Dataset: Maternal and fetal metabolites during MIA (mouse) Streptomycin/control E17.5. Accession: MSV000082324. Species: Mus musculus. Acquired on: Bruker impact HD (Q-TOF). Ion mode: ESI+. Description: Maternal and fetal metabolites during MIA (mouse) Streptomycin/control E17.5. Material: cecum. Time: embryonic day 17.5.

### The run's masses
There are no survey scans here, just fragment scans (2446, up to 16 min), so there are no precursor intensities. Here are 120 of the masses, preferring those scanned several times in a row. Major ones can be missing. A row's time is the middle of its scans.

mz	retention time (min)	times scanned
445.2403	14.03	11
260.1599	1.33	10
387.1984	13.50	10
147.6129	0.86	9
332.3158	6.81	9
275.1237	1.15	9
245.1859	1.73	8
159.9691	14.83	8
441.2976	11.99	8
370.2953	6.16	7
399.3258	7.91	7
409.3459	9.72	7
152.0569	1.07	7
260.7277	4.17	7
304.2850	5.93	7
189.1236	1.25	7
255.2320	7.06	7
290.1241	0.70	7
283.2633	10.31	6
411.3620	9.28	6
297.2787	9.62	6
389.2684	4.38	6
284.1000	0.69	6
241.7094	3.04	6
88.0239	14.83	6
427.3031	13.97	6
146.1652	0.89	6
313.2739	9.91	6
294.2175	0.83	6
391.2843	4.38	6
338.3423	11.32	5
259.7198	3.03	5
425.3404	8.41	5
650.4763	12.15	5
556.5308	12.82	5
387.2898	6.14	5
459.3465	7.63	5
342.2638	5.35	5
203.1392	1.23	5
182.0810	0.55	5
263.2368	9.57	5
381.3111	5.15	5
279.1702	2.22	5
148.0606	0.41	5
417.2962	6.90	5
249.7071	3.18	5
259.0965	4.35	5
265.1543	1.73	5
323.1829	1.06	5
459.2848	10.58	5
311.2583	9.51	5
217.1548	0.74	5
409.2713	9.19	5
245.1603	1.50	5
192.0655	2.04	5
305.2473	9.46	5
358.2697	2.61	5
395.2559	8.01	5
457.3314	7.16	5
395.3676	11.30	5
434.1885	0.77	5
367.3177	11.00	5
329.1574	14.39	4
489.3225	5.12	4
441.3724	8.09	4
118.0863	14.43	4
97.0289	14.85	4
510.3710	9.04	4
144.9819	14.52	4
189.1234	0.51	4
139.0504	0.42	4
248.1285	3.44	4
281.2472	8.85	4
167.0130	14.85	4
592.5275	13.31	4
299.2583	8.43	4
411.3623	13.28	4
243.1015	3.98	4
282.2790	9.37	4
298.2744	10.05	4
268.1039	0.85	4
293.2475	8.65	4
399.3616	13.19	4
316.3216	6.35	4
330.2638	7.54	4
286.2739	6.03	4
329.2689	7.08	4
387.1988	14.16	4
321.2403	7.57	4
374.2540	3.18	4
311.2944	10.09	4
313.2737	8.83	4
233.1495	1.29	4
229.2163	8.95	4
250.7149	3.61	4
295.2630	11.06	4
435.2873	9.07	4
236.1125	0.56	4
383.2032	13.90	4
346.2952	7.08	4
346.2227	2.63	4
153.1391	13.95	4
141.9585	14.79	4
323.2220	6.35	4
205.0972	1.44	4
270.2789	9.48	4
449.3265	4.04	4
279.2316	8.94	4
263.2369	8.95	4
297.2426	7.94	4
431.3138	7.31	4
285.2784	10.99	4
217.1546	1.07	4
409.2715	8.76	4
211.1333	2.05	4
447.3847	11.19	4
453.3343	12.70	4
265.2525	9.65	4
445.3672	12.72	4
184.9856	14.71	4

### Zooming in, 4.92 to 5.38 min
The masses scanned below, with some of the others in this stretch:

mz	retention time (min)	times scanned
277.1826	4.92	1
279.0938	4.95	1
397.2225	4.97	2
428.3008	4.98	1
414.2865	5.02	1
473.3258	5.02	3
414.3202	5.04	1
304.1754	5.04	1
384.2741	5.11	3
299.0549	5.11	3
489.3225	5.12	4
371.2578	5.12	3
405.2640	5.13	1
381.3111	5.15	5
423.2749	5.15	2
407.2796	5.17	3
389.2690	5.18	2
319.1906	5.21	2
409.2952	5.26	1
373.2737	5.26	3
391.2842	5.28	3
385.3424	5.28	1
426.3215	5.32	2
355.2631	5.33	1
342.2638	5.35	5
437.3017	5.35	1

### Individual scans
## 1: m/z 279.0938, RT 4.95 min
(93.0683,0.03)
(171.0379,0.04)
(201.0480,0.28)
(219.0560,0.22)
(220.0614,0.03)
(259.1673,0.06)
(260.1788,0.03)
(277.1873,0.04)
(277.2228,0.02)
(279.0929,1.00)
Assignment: Ion formula probably C18H16OP+.

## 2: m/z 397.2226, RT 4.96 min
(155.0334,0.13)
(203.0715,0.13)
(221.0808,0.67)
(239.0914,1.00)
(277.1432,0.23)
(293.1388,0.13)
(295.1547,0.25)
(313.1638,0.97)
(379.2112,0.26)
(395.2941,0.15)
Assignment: Ion C21H33O7+, likely [M+H]+ of C21H32O7; structure open. Estimated probability 0.85.
Peaks:
379.2112 C21H31O6+ (H2O lost)
313.1638 C16H25O6+ (C5H8O lost)
295.1547 C16H23O5+ (C5H10O2 lost)
293.1388 C16H21O5+ (C5H12O2 lost)
277.1432 C16H21O4+ (C5H12O3 lost)
239.0914 C12H15O5+ (C9H18O2 lost)
221.0808 C12H13O4+ (C9H20O3 lost)
155.0334 C7H7O4+

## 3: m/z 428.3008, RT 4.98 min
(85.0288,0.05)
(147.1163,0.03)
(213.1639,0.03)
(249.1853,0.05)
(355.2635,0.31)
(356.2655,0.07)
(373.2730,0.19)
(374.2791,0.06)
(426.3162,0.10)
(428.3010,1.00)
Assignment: Ion formula probably C23H42NO6+. This spectrum alone may not be enough to confirm it.

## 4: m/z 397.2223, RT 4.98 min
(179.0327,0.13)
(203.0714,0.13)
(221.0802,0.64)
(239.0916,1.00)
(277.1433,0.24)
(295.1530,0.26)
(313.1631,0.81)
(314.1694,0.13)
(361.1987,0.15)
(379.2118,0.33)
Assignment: Losses from the precursor: H2O to 379.2118.

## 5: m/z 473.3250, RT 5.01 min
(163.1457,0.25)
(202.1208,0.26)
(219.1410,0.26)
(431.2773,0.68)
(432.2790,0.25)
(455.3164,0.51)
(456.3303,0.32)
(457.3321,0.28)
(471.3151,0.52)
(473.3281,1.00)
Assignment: Ion formula probably C29H45O5+.

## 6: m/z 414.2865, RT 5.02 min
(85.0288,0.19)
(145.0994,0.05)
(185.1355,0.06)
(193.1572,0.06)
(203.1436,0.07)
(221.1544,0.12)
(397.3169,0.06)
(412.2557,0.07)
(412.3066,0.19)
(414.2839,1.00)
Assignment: Low-mass fragments fit 85.0288 C4H5O2+.

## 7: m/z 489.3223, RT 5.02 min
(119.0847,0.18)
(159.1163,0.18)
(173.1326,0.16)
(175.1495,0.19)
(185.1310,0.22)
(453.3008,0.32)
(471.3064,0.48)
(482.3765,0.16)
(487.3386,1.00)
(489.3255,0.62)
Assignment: Losses from the precursor: 2 H2O to 453.3008. Low-mass fragments fit 173.1326 C13H17+, 159.1163 C12H15+.

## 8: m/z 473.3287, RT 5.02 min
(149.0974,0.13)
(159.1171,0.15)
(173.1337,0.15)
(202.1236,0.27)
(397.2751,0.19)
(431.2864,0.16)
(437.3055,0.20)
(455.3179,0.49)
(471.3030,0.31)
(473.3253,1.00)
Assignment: Losses from the precursor: H2O to 455.3179. Low-mass fragments fit 159.1171 C12H15+.

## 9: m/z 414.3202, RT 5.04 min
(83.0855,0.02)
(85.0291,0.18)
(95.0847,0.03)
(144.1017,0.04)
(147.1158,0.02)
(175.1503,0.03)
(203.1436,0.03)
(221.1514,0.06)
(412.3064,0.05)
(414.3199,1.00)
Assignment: Fragments are those of a acylcarnitine. Mass fits CAR 16:1;O, C23H43NO5, as [M+H]+.
Peaks:
414.3199 precursor
203.1436 C14H19O+
144.1017 C7H14NO2+
95.0847 C7H11+
85.0291 C4H5O2+
83.0855 C6H11+

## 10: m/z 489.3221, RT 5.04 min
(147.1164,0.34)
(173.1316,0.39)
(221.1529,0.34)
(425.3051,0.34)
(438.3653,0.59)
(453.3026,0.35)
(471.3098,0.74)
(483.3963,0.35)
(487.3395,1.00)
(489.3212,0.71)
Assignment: Ion formula probably C29H45O6+. This scan alone may not settle the call.

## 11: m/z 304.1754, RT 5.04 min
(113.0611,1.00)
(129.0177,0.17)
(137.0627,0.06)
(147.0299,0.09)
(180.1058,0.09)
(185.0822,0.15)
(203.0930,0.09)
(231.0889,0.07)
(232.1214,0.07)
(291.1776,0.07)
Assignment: Ion formula probably C14H26NO6+.

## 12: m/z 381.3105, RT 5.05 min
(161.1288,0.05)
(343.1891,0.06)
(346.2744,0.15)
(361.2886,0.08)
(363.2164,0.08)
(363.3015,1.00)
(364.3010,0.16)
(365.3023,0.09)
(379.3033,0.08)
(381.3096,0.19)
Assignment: Ion formula probably C22H41N2O3+. Estimated probability 0.82.
Peaks:
381.3096 precursor
363.3015 C22H39N2O2+ (H2O lost)
346.2744 C22H36NO2+ (H2O + NH3 lost)
161.1288 C7H17N2O2+

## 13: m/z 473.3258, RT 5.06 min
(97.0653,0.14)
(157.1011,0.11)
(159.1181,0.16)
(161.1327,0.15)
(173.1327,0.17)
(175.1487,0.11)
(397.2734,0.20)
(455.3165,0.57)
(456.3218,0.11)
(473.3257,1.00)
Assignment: Composition C29H45O5+; not identified further. Estimated probability 1.00.
Peaks:
473.3257 precursor
455.3165 C29H43O4+ (H2O lost)
397.2734 C26H37O3+ (C3H8O2 lost)
175.1487 C13H19+
173.1327 C13H17+
161.1327 C12H17+
157.1011 C12H13+
97.0653 C6H9O+

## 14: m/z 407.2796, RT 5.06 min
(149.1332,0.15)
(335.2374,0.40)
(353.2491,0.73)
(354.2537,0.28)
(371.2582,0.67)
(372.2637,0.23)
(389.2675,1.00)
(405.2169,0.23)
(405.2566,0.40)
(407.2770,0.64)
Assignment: Composition C24H39O5+; not identified further.

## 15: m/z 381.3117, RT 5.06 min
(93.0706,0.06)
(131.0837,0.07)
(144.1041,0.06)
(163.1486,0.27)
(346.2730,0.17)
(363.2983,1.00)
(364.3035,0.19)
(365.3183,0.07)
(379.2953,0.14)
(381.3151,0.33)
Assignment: Ion formula probably C22H41N2O3+. This scan alone may not settle the call.

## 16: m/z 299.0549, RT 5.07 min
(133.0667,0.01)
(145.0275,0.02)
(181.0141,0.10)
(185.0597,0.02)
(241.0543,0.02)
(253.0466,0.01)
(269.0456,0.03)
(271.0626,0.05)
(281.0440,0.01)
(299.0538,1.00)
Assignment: Ion C16H11O6+, likely [M+H]+ of C16H10O6; structure open. Estimated probability 0.81.
Structure candidates for C16H10O6 [M+H]+, most likely first:
Irilone, O=c1c(-c2ccc(O)cc2)coc2cc3c(c(O)c12)OCO3 0.25
Irisone B, O=c1c(-c2ccccc2O)coc2cc3c(c(O)c12)OCO3 0.19
O=C1C(=Cc2cccc3c2OCO3)Oc2c1ccc(O)c2O 0.09
none of these 0.47
Peaks:
299.0538 precursor
281.0440 C16H9O5+ (H2O lost)
269.0456 C15H9O5+ (CH2O lost)
185.0597 C12H9O2+ (C4H2O4 lost)
181.0141 C8H5O5+ (C8H6O lost)
145.0275 C9H5O2+ (C7H6O4 lost)

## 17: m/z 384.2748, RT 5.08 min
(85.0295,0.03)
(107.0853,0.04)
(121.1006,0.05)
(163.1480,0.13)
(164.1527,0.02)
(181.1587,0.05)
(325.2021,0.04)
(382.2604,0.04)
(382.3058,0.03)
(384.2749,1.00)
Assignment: Ion formula probably C21H38NO5+. Estimated probability 0.88.
Peaks:
384.2749 precursor
325.2021 C18H29O5+ (C3H9N lost)
181.1587 C12H21O+
163.1480 C12H19+
121.1006 C9H13+
107.0853 C8H11+

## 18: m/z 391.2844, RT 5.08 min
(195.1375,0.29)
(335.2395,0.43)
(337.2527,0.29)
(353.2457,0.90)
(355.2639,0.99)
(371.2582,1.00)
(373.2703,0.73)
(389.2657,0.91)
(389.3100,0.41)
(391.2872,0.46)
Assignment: Composition C24H39O4+; not identified further. This scan alone may not settle the call.

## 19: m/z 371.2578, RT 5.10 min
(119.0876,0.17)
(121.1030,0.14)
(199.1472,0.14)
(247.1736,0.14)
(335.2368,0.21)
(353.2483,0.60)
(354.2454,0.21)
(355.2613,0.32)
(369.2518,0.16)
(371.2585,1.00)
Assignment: Composition C24H35O3+; not identified further.

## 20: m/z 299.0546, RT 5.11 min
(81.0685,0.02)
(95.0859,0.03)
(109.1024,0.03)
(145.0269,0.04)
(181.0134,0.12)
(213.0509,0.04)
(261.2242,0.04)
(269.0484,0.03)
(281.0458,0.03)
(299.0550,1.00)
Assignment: Composition C16H11O6+; not identified further.

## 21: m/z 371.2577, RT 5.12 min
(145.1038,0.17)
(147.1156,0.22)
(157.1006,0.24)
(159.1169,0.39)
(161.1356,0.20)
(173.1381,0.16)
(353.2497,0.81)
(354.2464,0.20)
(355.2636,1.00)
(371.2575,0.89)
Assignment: Composition C24H35O3+; not identified further. Possibly formed in the source.

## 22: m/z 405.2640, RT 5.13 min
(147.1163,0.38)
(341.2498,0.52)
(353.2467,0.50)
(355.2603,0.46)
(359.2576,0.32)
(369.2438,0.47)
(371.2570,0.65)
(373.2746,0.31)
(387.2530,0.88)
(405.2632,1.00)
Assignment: Composition C24H37O5+; not identified further.

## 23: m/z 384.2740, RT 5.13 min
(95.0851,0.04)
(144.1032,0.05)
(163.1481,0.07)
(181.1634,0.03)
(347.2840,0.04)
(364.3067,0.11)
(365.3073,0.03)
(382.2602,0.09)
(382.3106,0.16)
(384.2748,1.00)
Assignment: Ion formula probably C21H38NO5+.

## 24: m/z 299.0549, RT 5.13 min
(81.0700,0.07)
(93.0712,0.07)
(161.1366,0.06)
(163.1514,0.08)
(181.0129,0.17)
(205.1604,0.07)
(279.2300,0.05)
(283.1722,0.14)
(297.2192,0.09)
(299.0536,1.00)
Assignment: Ion formula probably C16H11O6+.

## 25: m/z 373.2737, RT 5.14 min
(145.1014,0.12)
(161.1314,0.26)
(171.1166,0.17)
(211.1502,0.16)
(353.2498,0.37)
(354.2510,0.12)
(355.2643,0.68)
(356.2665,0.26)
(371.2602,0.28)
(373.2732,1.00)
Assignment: Composition C24H37O3+; not identified further.

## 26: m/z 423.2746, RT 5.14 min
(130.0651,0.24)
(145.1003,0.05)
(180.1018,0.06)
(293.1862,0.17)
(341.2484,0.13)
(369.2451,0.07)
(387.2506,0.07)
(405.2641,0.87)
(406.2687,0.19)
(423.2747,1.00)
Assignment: Ion formula probably C24H39O6+. This ion alone may not settle the call. Estimated probability 0.73.
Peaks:
423.2747 precursor
405.2641 C24H37O5+ (H2O lost)
341.2484 C23H33O2+
145.1003 C11H13+

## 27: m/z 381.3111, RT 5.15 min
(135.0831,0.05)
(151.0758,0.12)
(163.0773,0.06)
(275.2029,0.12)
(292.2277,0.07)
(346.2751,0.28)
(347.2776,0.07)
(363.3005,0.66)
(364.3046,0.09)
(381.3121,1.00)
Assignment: Ion formula probably C22H41N2O3+. Estimated probability 0.82.
Peaks:
381.3121 precursor
363.3005 C22H39N2O2+ (H2O lost)
346.2751 C22H36NO2+ (H2O + NH3 lost)
292.2277 C18H30NO2+ (C4H11NO lost)
151.0758 C9H11O2+

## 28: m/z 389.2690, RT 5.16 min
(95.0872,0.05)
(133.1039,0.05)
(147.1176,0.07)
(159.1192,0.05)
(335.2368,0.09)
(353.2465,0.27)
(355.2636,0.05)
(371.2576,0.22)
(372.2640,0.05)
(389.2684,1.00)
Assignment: Composition C24H37O4+; not identified further. Estimated probability 1.00. Class: Steroids and steroid derivatives. Possibly formed in the source.
Peaks:
389.2684 precursor
371.2576 C24H35O3+ (H2O lost)
353.2465 C24H33O2+ (2 H2O lost)
335.2368 C24H31O+ (3 H2O lost)
147.1176 C11H15+

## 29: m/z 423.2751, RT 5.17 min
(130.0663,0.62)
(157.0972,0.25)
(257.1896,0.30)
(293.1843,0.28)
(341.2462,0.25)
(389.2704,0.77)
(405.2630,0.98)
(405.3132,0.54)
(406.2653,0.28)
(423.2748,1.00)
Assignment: Composition C24H39O6+; not identified further. This scan alone may not settle the call.

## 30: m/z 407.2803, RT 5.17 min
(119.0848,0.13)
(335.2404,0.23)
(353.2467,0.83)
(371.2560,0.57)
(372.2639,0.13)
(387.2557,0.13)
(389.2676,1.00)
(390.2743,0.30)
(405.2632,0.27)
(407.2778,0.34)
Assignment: Ion C24H39O5+, likely [M+H]+ of C24H38O5; structure open. Estimated probability 0.71.
Peaks:
407.2778 precursor
389.2676 C24H37O4+ (H2O lost)
353.2467 C24H33O2+ (3 H2O lost)
119.0848 C9H11+

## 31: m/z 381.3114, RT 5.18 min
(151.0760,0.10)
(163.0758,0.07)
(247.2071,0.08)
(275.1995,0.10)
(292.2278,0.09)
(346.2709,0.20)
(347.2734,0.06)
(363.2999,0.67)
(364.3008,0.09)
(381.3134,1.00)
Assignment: Ion C22H41N2O3+, likely [M+H]+ of C22H40N2O3; structure open. This scan alone may not settle the call. Estimated probability 0.70.
Peaks:
381.3134 precursor
363.2999 C22H39N2O2+ (H2O lost)
292.2278 C18H30NO2+ (C4H11NO lost)
163.0758 C10H11O2+
151.0760 C9H11O2+

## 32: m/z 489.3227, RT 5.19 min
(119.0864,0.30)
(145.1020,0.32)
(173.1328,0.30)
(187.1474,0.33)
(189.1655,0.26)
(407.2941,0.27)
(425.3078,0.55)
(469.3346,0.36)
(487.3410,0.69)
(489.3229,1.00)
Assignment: Losses from the precursor: CH2O2 + H2O to 425.3078. Low-mass fragments fit 173.1328 C13H17+.

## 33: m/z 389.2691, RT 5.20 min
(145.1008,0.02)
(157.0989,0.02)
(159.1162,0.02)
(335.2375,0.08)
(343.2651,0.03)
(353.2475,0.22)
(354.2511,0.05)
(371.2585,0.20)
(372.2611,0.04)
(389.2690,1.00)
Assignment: Appears at about the same time as scan 30, and the two masses fit one molecule, C24H38O5, as [M+H]+ there and [M+H-H2O]+ here. That would make the ion C24H37O4+.
Peaks:
389.2690 precursor
371.2585 C24H35O3+ (H2O lost)
353.2475 C24H33O2+ (2 H2O lost)
335.2375 C24H31O+ (3 H2O lost)
159.1162 C12H15+
145.1008 C11H13+

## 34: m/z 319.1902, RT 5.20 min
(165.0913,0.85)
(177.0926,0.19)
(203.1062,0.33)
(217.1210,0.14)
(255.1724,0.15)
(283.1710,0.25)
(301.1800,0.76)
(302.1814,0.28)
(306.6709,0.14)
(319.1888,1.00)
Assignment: Ion C19H27O4+, likely [M+H]+ of C19H26O4; structure open. Estimated probability 0.73.
Peaks:
319.1888 precursor
301.1800 C19H25O3+ (H2O lost)
203.1062 C13H15O2+ (C6H12O2 lost)
165.0913 C10H13O2+ (C9H14O2 lost)

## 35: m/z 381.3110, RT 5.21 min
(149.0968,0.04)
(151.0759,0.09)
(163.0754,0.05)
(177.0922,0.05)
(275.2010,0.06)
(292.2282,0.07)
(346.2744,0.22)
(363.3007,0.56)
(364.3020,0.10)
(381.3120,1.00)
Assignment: Ion formula probably C22H41N2O3+. Estimated probability 0.82.
Peaks:
381.3120 precursor
363.3007 C22H39N2O2+ (H2O lost)
346.2744 C22H36NO2+ (H2O + NH3 lost)
292.2282 C18H30NO2+ (C4H11NO lost)
163.0754 C10H11O2+
151.0759 C9H11O2+
149.0968 C10H13O+

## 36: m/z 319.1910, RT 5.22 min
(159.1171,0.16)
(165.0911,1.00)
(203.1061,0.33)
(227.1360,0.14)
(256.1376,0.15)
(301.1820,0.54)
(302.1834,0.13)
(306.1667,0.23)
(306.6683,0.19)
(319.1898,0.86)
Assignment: Ion formula probably C19H27O4+.

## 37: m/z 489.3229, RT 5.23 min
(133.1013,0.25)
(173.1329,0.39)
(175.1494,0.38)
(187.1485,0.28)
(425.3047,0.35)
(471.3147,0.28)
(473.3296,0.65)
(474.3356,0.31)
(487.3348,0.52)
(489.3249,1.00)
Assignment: Low-mass fragments fit 173.1329 C13H17+, 133.1013 C10H13+.

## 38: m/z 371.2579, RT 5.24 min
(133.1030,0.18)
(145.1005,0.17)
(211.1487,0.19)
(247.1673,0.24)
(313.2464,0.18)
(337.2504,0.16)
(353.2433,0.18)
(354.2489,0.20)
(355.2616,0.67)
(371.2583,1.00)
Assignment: Appears at about the same time as scan 30, and the two masses fit one molecule, C24H38O5, as [M+H]+ there and [M+H-2H2O]+ here. The ion is then C24H35O3+.

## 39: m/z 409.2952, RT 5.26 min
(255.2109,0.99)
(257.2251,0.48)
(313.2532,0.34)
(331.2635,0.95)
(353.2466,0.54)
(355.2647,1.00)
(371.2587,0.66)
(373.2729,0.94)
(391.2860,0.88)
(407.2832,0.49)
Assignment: Composition C24H41O5+; not identified further. Estimated probability 0.92. Class: Steroids and steroid derivatives.
Peaks:
391.2860 C24H39O4+ (H2O lost)
373.2729 C24H37O3+ (2 H2O lost)
355.2647 C24H35O2+ (3 H2O lost)
331.2635 C22H35O2+ (C2H6O3 lost)
313.2532 C22H33O+

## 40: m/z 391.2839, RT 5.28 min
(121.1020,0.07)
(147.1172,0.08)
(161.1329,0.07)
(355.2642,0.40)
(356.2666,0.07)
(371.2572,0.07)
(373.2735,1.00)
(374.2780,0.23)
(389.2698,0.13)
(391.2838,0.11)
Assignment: Composition C24H39O4+; not identified further. Estimated probability 1.00. Class: Steroids and steroid derivatives.
Peaks:
391.2838 precursor
373.2735 C24H37O3+ (H2O lost)
355.2642 C24H35O2+ (2 H2O lost)
161.1329 C12H17+
147.1172 C11H15+
121.1020 C9H13+

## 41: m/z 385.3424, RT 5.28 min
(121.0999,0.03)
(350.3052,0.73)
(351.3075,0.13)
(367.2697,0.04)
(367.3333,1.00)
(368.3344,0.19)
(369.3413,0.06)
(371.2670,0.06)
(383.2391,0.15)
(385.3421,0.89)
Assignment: Ion formula probably C22H45N2O3+. Estimated probability 0.72.
Peaks:
385.3421 precursor
367.3333 C22H43N2O2+ (H2O lost)
350.3052 C22H40NO2+ (H2O + NH3 lost)

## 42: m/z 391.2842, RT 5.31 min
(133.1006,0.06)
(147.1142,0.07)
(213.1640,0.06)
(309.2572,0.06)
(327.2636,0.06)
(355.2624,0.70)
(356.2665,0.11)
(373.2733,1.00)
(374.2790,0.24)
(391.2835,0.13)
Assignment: Composition C24H39O4+; not identified further. Estimated probability 1.00. Class: Steroids and steroid derivatives.
Peaks:
391.2835 precursor
373.2733 C24H37O3+ (H2O lost)
355.2624 C24H35O2+ (2 H2O lost)
309.2572 C23H33+
213.1640 C16H21+ (C8H18O4 lost)
133.1006 C10H13+

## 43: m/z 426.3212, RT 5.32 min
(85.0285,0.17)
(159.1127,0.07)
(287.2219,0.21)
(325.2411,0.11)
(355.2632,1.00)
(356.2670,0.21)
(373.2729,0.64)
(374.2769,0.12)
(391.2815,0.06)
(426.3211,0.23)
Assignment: Likely cholic acid, CC(CCC(=O)O)C1CCC2C3C(O)CC4CC(O)CCC4(C)C3CC(O)C12C or a close isomer (C24H40O5, [M+NH4]+). Estimated probability 0.82. Class: Steroids and steroid derivatives.
Structure candidates for C24H40O5 [M+NH4]+, most likely first:
cholic acid, CC(CCC(=O)O)C1CCC2C3C(O)CC4CC(O)CCC4(C)C3CC(O)C12C 0.29
avicholic acid, CC(CCC(=O)O)C1C(O)CC2C3C(O)CC4CC(O)CCC4(C)C3CCC21C 0.09
1,3,12-Trihydroxycholan-24-oic acid, CC(CCC(=O)O)C1CCC2C3CCC4CC(O)CC(O)C4(C)C3CC(O)C12C 0.08
Cygnocholic acid, CC(CCC(=O)O)C1CC(O)C2C3C(O)CC4CC(O)CCC4(C)C3CCC12C 0.06
1beta,3alpha,7alpha-Trihydroxy-5beta-cholan-24-oic Acid, CC(CCC(=O)O)C1CCC2C3C(O)CC4CC(O)CC(O)C4(C)C3CCC12C 0.06
none of these 0.42
Peaks:
426.3211 precursor
373.2729 C24H37O3+ (2 H2O + NH3 lost)
355.2632 C24H35O2+
325.2411 C22H31NO+•
287.2219 C16H31O4+ (C8H13NO lost)
85.0285 C4H5O2+

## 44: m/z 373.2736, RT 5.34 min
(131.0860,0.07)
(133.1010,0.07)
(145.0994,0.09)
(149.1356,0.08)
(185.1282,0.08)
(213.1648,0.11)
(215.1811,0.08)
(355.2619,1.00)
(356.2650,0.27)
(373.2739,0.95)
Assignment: Composition C24H37O3+; not identified further. Estimated probability 1.00. Class: Steroids and steroid derivatives.
Peaks:
373.2739 precursor
355.2619 C24H35O2+ (H2O lost)
213.1648 C16H21+ (C8H16O3 lost)
133.1010 C10H13+
131.0860 C10H11+

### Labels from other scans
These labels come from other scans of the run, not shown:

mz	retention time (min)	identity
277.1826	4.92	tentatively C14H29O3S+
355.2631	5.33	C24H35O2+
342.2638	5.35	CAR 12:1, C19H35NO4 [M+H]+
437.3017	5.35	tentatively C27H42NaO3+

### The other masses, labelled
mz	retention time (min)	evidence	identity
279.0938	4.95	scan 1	tentatively C18H16OP+
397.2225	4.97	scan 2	probably C21H32O7 [M+H]+
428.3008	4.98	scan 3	tentatively C23H42NO6+
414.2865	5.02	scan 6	unknown
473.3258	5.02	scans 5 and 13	tentatively C29H45O5+
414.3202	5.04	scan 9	CAR 16:1;O, C23H43NO5 [M+H]+
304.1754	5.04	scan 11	tentatively C14H26NO6+
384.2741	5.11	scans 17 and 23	tentatively C21H38NO5+
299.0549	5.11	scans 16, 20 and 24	probably C16H10O6 [M+H]+
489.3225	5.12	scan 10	tentatively C29H45O6+
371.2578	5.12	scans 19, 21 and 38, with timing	probably [M+H-2H2O]+ of the molecule that gives 407.2796 (C24H38O5)
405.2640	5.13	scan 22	probably C24H37O5+
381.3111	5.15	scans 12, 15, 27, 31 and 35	probably C22H40N2O3 [M+H]+
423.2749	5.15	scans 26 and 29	tentatively C24H39O6+
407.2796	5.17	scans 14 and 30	probably C24H38O5 [M+H]+
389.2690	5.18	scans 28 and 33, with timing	probably [M+H-H2O]+ of the molecule that gives 407.2796 (C24H38O5)
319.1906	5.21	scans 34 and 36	probably C19H26O4 [M+H]+
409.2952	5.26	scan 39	C24H41O5+
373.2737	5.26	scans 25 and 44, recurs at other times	probably C24H37O3+ (perhaps background, or a peak's tail)
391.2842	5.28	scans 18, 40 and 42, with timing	probably [M+H-H2O]+ of the molecule that gives 426.3215 (likely cholic acid or an isomer)
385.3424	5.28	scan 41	tentatively C22H45N2O3+
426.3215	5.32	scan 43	likely cholic acid or an isomer, C24H40O5 [M+NH4]+

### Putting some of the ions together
- At 5.17 min, 3 masses probably come from one molecule, C24H38O5: 407.2796 [M+H]+, 389.2690 [M+H-H2O]+ and 371.2578 [M+H-2H2O]+.
- At 5.32 min, 2 masses probably come from one molecule, likely cholic acid or an isomer (C24H40O5): 426.3215 [M+NH4]+ and 391.2842 [M+H-H2O]+.